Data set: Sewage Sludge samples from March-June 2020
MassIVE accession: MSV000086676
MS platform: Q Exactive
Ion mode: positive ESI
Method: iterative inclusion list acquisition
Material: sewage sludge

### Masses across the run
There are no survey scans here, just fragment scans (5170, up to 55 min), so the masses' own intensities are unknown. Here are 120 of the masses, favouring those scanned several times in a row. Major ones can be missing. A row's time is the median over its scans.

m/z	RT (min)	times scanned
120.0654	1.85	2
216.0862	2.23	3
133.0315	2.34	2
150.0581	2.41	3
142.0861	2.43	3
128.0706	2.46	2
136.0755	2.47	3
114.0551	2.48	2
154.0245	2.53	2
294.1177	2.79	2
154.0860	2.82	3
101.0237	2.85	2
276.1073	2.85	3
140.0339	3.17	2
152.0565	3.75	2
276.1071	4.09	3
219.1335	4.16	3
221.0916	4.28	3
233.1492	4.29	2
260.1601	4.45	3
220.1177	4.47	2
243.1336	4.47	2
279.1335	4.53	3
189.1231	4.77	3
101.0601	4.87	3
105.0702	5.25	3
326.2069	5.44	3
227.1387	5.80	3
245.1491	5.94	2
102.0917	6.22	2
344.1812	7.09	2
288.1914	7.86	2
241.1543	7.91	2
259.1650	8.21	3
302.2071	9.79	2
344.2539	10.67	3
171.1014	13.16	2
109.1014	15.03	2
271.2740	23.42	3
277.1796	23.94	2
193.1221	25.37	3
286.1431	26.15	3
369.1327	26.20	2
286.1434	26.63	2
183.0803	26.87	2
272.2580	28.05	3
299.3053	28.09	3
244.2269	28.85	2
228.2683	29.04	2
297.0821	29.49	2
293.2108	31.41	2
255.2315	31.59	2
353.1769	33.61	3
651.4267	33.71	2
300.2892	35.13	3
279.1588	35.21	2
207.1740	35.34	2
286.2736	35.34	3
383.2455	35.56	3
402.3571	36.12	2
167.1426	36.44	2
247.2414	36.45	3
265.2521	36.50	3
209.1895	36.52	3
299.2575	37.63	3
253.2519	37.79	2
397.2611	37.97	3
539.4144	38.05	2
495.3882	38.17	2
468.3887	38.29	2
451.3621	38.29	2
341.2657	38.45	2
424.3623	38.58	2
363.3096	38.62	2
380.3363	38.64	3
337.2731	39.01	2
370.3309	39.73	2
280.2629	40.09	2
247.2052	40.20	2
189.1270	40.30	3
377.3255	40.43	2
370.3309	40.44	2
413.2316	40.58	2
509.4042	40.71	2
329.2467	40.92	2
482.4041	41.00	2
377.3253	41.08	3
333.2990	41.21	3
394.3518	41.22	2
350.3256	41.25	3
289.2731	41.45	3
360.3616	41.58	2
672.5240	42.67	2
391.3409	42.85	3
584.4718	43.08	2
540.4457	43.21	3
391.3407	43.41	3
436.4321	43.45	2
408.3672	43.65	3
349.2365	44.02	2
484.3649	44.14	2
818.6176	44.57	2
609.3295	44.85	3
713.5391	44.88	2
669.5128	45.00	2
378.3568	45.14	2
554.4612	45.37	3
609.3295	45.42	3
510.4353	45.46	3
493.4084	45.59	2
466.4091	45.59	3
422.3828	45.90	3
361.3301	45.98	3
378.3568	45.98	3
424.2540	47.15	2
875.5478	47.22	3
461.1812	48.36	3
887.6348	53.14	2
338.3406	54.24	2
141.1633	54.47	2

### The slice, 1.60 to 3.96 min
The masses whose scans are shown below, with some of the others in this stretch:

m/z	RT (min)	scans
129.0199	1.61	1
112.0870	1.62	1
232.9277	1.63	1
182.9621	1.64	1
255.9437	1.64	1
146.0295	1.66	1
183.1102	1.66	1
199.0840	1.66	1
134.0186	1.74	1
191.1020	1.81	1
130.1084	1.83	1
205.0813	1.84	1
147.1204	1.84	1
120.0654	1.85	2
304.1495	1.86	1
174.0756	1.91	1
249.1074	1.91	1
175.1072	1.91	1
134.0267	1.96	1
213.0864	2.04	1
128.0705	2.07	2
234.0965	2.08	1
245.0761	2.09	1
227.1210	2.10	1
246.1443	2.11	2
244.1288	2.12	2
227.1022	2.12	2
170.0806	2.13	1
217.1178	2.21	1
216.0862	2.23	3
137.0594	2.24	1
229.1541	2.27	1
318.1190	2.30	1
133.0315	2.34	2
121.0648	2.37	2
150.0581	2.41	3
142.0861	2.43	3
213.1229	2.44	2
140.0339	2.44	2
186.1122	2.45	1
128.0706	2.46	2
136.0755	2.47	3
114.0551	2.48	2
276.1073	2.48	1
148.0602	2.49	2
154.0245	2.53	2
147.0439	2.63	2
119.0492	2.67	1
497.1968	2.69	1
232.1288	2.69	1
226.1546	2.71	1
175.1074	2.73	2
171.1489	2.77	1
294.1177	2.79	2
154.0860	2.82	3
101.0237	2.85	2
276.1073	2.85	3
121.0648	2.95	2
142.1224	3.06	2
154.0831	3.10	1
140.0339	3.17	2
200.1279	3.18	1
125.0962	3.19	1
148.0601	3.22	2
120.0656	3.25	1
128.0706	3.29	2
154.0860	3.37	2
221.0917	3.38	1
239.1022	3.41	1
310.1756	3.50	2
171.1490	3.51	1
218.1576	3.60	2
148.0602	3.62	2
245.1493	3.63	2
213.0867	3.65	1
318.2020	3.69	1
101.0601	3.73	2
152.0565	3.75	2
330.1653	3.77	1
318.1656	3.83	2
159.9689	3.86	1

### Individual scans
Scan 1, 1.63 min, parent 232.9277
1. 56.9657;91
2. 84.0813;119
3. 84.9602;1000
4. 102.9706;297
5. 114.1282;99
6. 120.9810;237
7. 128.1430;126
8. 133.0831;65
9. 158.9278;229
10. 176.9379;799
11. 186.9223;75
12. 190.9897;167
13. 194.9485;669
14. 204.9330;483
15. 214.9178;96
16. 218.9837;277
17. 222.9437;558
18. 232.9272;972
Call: Reads as inorganic or metal-containing ion.

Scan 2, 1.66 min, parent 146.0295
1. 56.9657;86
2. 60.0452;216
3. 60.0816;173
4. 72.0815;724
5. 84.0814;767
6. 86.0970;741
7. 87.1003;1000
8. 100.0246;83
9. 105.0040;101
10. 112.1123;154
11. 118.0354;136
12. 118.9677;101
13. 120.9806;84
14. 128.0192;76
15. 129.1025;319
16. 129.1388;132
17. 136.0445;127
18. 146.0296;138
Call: Precursor loses CO to 118.0354.

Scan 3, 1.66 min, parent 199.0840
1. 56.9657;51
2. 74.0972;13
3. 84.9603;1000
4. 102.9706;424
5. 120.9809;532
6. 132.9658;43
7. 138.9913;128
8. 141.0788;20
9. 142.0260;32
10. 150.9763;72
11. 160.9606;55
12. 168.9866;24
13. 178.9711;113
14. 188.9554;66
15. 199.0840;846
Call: Ion formula C7H16KN2O2+; adduct and structure open. This ion alone may not settle the call. Much of the strong signal is not assigned to this ion.

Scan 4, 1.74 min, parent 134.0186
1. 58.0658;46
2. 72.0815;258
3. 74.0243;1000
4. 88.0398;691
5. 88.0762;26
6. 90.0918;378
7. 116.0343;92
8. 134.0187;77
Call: Unassigned.

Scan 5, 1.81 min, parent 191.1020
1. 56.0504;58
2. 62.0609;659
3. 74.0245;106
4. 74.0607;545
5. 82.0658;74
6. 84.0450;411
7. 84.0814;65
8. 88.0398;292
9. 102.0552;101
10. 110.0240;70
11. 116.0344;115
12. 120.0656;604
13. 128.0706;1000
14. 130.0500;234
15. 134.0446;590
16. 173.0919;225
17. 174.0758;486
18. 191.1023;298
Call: Precursor loses NH3 to 174.0758, H2O to 173.0919, C5H7NO3 to 62.0609. C7H15N2O4+; most likely C7H14N2O4 as [M+H]+. No structure assigned.

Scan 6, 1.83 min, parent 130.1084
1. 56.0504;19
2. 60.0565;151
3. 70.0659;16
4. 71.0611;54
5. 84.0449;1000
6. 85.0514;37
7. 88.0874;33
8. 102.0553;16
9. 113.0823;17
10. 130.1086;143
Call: C4H12N5+; most likely C4H11N5 as [M+H]+. No structure assigned. Much of the strong signal is not assigned to this ion.

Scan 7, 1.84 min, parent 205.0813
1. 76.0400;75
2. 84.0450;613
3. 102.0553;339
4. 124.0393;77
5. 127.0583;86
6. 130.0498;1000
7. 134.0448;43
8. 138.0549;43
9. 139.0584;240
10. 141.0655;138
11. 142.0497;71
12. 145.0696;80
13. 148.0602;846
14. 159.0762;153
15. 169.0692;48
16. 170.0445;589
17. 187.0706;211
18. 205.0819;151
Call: Precursor loses H2O to 187.0706, H2O + NH3 to 170.0445, CH2O2 to 159.0762, C2H5NO2 to 130.0498. [M+H]+ of C7H12N2O5; probably glycyl-glutamate, NCC(=O)NC(CCC(=O)O)C(=O)O or a near isomer. Likely class: Carboxylic acids and derivatives.

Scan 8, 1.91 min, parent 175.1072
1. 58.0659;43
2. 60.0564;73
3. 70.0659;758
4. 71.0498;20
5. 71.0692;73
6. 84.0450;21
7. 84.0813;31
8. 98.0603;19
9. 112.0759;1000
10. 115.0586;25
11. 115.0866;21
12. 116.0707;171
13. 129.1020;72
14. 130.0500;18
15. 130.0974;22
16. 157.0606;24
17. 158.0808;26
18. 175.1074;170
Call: C7H15N2O3+; most likely C7H14N2O3 as [M+H]+. No structure assigned. Likely class: Carboxylic acids and derivatives.

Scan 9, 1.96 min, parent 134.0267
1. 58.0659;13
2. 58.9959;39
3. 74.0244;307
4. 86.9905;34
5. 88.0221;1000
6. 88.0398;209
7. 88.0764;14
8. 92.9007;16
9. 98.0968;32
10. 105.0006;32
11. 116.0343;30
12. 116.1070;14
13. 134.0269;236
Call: Precursor loses CH2O2 to 88.0221. [M+H]+ of C4H7NO2S, probably Thiazolidine-4-carboxylic acid, O=C(O)C1CSCN1.
Chance of each structure for C4H7NO2S [M+H]+:
- Thiazolidine-4-carboxylic acid, O=C(O)C1CSCN1 (0.83)
- 2-amino-4-sulfanylidenebutanoic acid, NC(CC=S)C(=O)O (0.05)
- none of these (0.12)

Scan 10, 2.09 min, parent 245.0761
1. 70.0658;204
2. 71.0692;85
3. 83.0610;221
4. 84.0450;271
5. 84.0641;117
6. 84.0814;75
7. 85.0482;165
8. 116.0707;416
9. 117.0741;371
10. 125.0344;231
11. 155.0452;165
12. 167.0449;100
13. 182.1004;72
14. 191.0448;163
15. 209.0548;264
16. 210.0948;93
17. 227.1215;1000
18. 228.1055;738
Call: Precursor loses 2 H2O to 209.0548, 3 H2O to 191.0448. Ion formula C9H13N2O6+; adduct and structure open.

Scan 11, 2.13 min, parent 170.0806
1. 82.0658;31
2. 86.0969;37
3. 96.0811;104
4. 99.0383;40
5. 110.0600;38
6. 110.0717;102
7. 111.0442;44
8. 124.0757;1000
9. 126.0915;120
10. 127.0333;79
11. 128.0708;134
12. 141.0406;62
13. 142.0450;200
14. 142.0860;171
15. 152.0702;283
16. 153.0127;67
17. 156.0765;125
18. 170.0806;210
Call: Precursor loses H2O to 152.0702, CO to 142.0860, C2H2O to 128.0708, CH2O2 to 124.0757. C8H12NO3+; most likely C8H11NO3 as [M+H]+. No structure assigned.

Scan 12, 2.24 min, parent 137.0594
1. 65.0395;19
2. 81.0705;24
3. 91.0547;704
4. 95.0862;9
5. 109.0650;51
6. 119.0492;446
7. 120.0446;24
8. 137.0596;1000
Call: Precursor loses H2O to 119.0492, CH2O2 to 91.0547. [M+H]+ of C8H8O2; best candidate, uncertain: Phenylacetic acid, O=C(O)Cc1ccccc1.
Chance of each structure for C8H8O2 [M+H]+:
- Phenylacetic acid, O=C(O)Cc1ccccc1 (0.69)
- 2'-Hydroxyacetophenone, CC(=O)c1ccccc1O (0.05)
- 3,4-Dihydroxystyrene, C=Cc1ccc(O)c(O)c1 (0.04)
- none of these (0.22)

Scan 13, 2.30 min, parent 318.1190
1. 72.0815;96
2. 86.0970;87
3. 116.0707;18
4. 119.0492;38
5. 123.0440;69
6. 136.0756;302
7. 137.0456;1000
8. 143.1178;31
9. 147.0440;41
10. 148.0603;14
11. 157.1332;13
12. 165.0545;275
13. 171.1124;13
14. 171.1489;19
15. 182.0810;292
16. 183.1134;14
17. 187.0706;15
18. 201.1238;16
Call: Fragments with one fitting formula: 137.0456 C5H5N4O+, 136.0756 C8H10NO+, 123.0440 C7H7O2+, 86.0970 C5H12N+. Often a marker: 136.0756 (tyrosine immonium); isomers are possible. Ranked ion formulas (unconfirmed): C14H16N5O4+ 0.55. Top candidate: [M+H]+ of C14H15N5O4.

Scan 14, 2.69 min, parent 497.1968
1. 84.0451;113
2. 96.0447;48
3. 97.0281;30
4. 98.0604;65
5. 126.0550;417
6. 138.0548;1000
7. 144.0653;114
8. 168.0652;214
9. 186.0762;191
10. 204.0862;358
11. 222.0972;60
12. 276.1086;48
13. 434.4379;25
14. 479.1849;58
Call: [M+H]+ of (NAG)(NAM)-None (C19H32N2O13); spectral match. CC(=O)NC1C(OC2C(CO)OC(O)C(NC(C)=O)C2OC(C)C(=O)O)OC(CO)C(O)C1O. Belongs to Organic oxygen compounds > Organooxygen compounds.

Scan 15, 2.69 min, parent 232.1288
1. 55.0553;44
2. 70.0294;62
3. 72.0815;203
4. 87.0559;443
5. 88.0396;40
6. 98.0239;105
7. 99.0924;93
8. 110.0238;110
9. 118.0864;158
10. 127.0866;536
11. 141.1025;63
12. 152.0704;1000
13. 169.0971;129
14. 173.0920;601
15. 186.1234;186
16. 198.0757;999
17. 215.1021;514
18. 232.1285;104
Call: C9H18N3O4+; most likely C9H17N3O4 as [M+H]+. No structure assigned. Likely class: Carboxylic acids and derivatives.
Chance of each structure for C9H17N3O4 [M+H]+:
- Asn-Val, CC(C)C(NC(=O)C(N)CC(N)=O)C(=O)O (0.32)
- none of these (0.68)

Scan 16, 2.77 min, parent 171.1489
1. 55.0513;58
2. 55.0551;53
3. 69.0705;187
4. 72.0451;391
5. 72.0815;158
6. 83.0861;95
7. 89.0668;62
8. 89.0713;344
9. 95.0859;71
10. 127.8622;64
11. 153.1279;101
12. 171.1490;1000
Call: C9H19N2O+; most likely C9H18N2O as [M+H]+. No structure assigned.
Chance of each structure for C9H18N2O [M+H]+:
- 3-Cyclohexyl-1,1-dimethylurea, CN(C)C(=O)NC1CCCCC1 (0.25)
- none of these (0.75)

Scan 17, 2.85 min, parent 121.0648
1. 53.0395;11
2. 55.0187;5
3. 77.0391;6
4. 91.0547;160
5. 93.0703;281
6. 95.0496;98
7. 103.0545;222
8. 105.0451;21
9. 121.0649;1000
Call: Ion formula C8H9O+; adduct and structure open.

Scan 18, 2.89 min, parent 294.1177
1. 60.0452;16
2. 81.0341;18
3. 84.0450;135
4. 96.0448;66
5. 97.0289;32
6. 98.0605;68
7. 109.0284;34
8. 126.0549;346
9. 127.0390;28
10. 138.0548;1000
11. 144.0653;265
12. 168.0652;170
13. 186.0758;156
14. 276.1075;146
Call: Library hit: N-Acetylmuramic Acid; C11H19NO8; [M+H]+; CC(=O)NC1C(O)OC(CO)C(O)C1OC(C)C(=O)O. (Organooxygen compounds)

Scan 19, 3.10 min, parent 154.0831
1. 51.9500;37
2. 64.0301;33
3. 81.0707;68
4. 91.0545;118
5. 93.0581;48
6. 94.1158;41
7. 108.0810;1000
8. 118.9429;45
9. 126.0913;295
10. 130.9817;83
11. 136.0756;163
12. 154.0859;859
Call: Ion formula C8H12NO2+; adduct and structure open.

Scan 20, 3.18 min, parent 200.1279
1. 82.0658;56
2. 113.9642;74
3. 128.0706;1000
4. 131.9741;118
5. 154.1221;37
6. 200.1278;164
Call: C10H18NO3+; most likely C10H17NO3 as [M+H]+. No structure assigned. Likely class: Carboxylic acids and derivatives.
Chance of each structure for C10H17NO3 [M+H]+:
- CCC(=O)CC1CCCC(C(=O)O)N1 (in silico) (0.14)
- none of these (0.86)

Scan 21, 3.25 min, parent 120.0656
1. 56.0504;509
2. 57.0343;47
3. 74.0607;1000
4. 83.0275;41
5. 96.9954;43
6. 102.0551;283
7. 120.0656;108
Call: C4H10NO3+; most likely C4H9NO3 as [M+H]+. No structure assigned. Likely class: Carboxylic acids and derivatives.

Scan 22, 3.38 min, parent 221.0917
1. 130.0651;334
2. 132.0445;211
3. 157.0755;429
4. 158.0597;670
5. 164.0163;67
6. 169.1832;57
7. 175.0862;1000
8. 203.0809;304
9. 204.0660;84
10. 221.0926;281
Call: C11H13N2O3+; most likely C11H12N2O3 as [M+H]+. No structure assigned.
Chance of each structure for C11H12N2O3 [M+H]+:
- Oxindolylalanine, NC(CC1C(=O)Nc2ccccc21)C(=O)O (0.57)
- O=C(O)C1CC2c3ccccc3NOC2N1 (0.04)
- 2-(3-amino-2-oxo-3,4-dihydro-1H-quinolin-4-yl)acetic acid, NC1C(=O)Nc2ccccc2C1CC(=O)O (0.04)
- O=C(O)C1CC2(O)c3ccccc3NC2N1 (0.03)
- none of these (0.32)

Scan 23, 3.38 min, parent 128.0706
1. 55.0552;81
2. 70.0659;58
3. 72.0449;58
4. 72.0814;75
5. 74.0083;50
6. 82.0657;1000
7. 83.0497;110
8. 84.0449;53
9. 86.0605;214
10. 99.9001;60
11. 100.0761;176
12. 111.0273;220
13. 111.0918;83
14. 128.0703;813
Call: Ion formula C6H10NO2+; adduct and structure open.
Chance of each structure:
- O=C(O)C1=NCCCC1 as [M+H]+ (0.30)
- Isoguvacine, O=C(O)C1=CCNCC1 as [M+H]+ (0.07)
- O=C(O)C1CCC(O)CN1 as [M+H-H2O]+ (0.04)
- 4-Methylene-proline, C=C1CNC(C(=O)O)C1 as [M+H]+ (0.04)
- none of these (0.55)

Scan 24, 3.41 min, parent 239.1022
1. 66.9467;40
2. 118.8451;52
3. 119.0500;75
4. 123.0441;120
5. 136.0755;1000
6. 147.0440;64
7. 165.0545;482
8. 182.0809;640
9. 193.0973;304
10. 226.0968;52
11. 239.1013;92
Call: C11H14N2O4, seen as [M+H]+. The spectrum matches Gly-Tyr, NCC(O)=NC(Cc1ccc(O)cc1)C(=O)O (MSI level 2). (Organic acids and derivatives / Carboxylic acids and derivatives)

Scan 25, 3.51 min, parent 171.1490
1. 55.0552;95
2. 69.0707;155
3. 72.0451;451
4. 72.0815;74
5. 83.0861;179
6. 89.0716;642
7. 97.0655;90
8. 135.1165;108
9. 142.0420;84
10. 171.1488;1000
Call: C9H19N2O+; most likely C9H18N2O as [M+H]+. No structure assigned.
Chance of each structure for C9H18N2O [M+H]+:
- 3-Cyclohexyl-1,1-dimethylurea, CN(C)C(=O)NC1CCCCC1 (0.41)
- none of these (0.59)

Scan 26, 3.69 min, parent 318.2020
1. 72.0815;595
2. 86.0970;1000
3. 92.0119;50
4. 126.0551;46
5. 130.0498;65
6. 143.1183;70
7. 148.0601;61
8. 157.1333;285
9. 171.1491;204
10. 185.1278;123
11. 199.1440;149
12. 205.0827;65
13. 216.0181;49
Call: C14H28N3O5+; most likely C14H27N3O5 as [M+H]+. No structure assigned.

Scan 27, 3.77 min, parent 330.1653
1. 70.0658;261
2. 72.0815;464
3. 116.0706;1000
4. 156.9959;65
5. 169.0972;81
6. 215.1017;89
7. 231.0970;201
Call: Tentatively Val-Asp-Pro, CC(C)C(N)C(=O)NC(CC(=O)O)C(=O)N1CCCC1C(=O)O or a related isomer (C14H23N3O6, [M+H]+). Likely class: Carboxylic acids and derivatives.
Chance of each structure for C14H23N3O6 [M+H]+:
- Val-Asp-Pro, CC(C)C(N)C(=O)NC(CC(=O)O)C(=O)N1CCCC1C(=O)O (0.45)
- none of these (0.55)

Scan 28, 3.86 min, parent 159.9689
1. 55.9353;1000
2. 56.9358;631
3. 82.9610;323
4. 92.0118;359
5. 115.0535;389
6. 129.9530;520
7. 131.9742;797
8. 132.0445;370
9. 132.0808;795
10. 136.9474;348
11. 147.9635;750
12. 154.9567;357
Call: Reads as inorganic or metal-containing ion.

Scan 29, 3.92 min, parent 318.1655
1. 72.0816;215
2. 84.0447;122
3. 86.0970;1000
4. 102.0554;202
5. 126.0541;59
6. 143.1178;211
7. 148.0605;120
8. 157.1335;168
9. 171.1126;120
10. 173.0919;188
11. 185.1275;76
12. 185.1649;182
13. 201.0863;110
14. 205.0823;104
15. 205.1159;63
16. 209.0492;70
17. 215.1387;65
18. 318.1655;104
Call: C13H24N3O6+; most likely C13H23N3O6 as [M+H]+. No structure assigned.

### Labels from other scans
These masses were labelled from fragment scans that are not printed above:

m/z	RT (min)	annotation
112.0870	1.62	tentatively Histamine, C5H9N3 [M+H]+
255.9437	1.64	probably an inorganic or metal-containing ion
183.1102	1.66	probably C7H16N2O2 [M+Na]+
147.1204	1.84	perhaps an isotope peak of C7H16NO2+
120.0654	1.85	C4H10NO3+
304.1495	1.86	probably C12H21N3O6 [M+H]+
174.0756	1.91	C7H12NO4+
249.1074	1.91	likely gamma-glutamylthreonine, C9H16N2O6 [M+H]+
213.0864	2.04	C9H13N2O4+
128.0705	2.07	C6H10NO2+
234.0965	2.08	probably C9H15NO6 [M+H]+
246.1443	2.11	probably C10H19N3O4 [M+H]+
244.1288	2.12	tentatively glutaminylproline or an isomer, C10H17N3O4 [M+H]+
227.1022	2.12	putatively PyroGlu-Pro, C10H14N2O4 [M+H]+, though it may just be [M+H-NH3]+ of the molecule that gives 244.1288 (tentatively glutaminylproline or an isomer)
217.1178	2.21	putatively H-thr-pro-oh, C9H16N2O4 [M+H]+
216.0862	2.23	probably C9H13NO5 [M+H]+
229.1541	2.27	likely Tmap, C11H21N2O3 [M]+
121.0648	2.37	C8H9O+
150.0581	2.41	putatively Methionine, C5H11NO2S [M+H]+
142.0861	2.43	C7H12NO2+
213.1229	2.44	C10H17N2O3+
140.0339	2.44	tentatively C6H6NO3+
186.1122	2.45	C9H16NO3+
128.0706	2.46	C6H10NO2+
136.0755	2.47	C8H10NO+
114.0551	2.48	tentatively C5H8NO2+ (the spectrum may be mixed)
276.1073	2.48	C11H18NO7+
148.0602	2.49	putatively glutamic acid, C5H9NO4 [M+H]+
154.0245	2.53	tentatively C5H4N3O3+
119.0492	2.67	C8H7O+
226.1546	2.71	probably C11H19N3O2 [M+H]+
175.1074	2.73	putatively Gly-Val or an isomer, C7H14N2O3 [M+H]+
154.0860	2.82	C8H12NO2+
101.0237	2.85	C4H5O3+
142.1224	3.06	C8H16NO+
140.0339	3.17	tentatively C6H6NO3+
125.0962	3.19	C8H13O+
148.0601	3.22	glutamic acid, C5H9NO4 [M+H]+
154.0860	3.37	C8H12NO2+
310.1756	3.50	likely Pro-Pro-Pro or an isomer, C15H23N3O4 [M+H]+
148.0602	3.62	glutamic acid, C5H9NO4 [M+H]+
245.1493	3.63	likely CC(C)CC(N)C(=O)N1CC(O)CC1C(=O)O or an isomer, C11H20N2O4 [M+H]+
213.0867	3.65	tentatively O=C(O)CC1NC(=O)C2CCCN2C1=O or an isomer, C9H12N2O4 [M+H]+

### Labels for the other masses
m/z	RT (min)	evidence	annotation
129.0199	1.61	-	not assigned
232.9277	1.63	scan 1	probably an inorganic or metal-containing ion
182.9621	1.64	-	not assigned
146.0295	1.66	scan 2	not assigned
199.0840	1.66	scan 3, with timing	probably [M+K]+ of the molecule that gives 183.1102 (C7H16N2O2)
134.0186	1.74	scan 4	not assigned
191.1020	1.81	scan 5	probably C7H14N2O4 [M+H]+
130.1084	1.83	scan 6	probably C4H11N5 [M+H]+ (the spectrum may be mixed)
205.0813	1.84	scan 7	likely glycyl-glutamate or an isomer, C7H12N2O5 [M+H]+
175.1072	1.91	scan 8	probably C7H14N2O3 [M+H]+
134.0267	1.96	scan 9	likely Thiazolidine-4-carboxylic acid, C4H7NO2S [M+H]+
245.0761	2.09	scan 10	probably C9H13N2O6+
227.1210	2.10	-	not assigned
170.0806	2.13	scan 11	probably C8H11NO3 [M+H]+
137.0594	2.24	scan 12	tentatively Phenylacetic acid, C8H8O2 [M+H]+
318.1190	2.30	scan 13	not assigned
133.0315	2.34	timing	probably [M+H-NH3]+ of the molecule that gives 150.0581 (putatively Methionine)
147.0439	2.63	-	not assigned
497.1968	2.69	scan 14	putatively (NAG)(NAM)-None, C19H32N2O13 [M+H]+
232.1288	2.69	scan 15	probably C9H17N3O4 [M+H]+
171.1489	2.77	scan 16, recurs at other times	probably C9H18N2O [M+H]+ (perhaps background, or a peak's tail)
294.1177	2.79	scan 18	putatively N-Acetylmuramic Acid, C11H19NO8 [M+H]+
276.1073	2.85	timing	probably [M+H-H2O]+ of the molecule that gives 294.1177 (putatively N-Acetylmuramic Acid)
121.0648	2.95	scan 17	C8H9O+
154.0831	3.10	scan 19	C8H12NO2+
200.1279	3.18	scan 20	probably C10H17NO3 [M+H]+
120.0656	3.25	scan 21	probably C4H9NO3 [M+H]+
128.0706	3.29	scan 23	C6H10NO2+
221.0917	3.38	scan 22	probably C11H12N2O3 [M+H]+
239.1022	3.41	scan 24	putatively Gly-Tyr, C11H14N2O4 [M+H]+
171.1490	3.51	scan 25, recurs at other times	probably C9H18N2O [M+H]+ (perhaps background, or a peak's tail)
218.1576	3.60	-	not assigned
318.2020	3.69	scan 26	probably C14H27N3O5 [M+H]+
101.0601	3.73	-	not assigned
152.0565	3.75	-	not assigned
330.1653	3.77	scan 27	tentatively Val-Asp-Pro or an isomer, C14H23N3O6 [M+H]+
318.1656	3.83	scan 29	probably C13H23N3O6 [M+H]+
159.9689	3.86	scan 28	probably an inorganic or metal-containing ion

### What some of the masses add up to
- At 1.66 min, 2 masses probably come from one molecule, C7H16N2O2: 183.1102 [M+Na]+ and 199.0840 [M+K]+.
- At 2.41 min, 2 masses probably come from one molecule, putatively Methionine (C5H11NO2S): 150.0581 [M+H]+ and 133.0315 [M+H-NH3]+.
- At 2.79 min, 2 masses probably come from one molecule, putatively N-Acetylmuramic Acid (C11H19NO8): 294.1177 [M+H]+ and 276.1073 [M+H-H2O]+.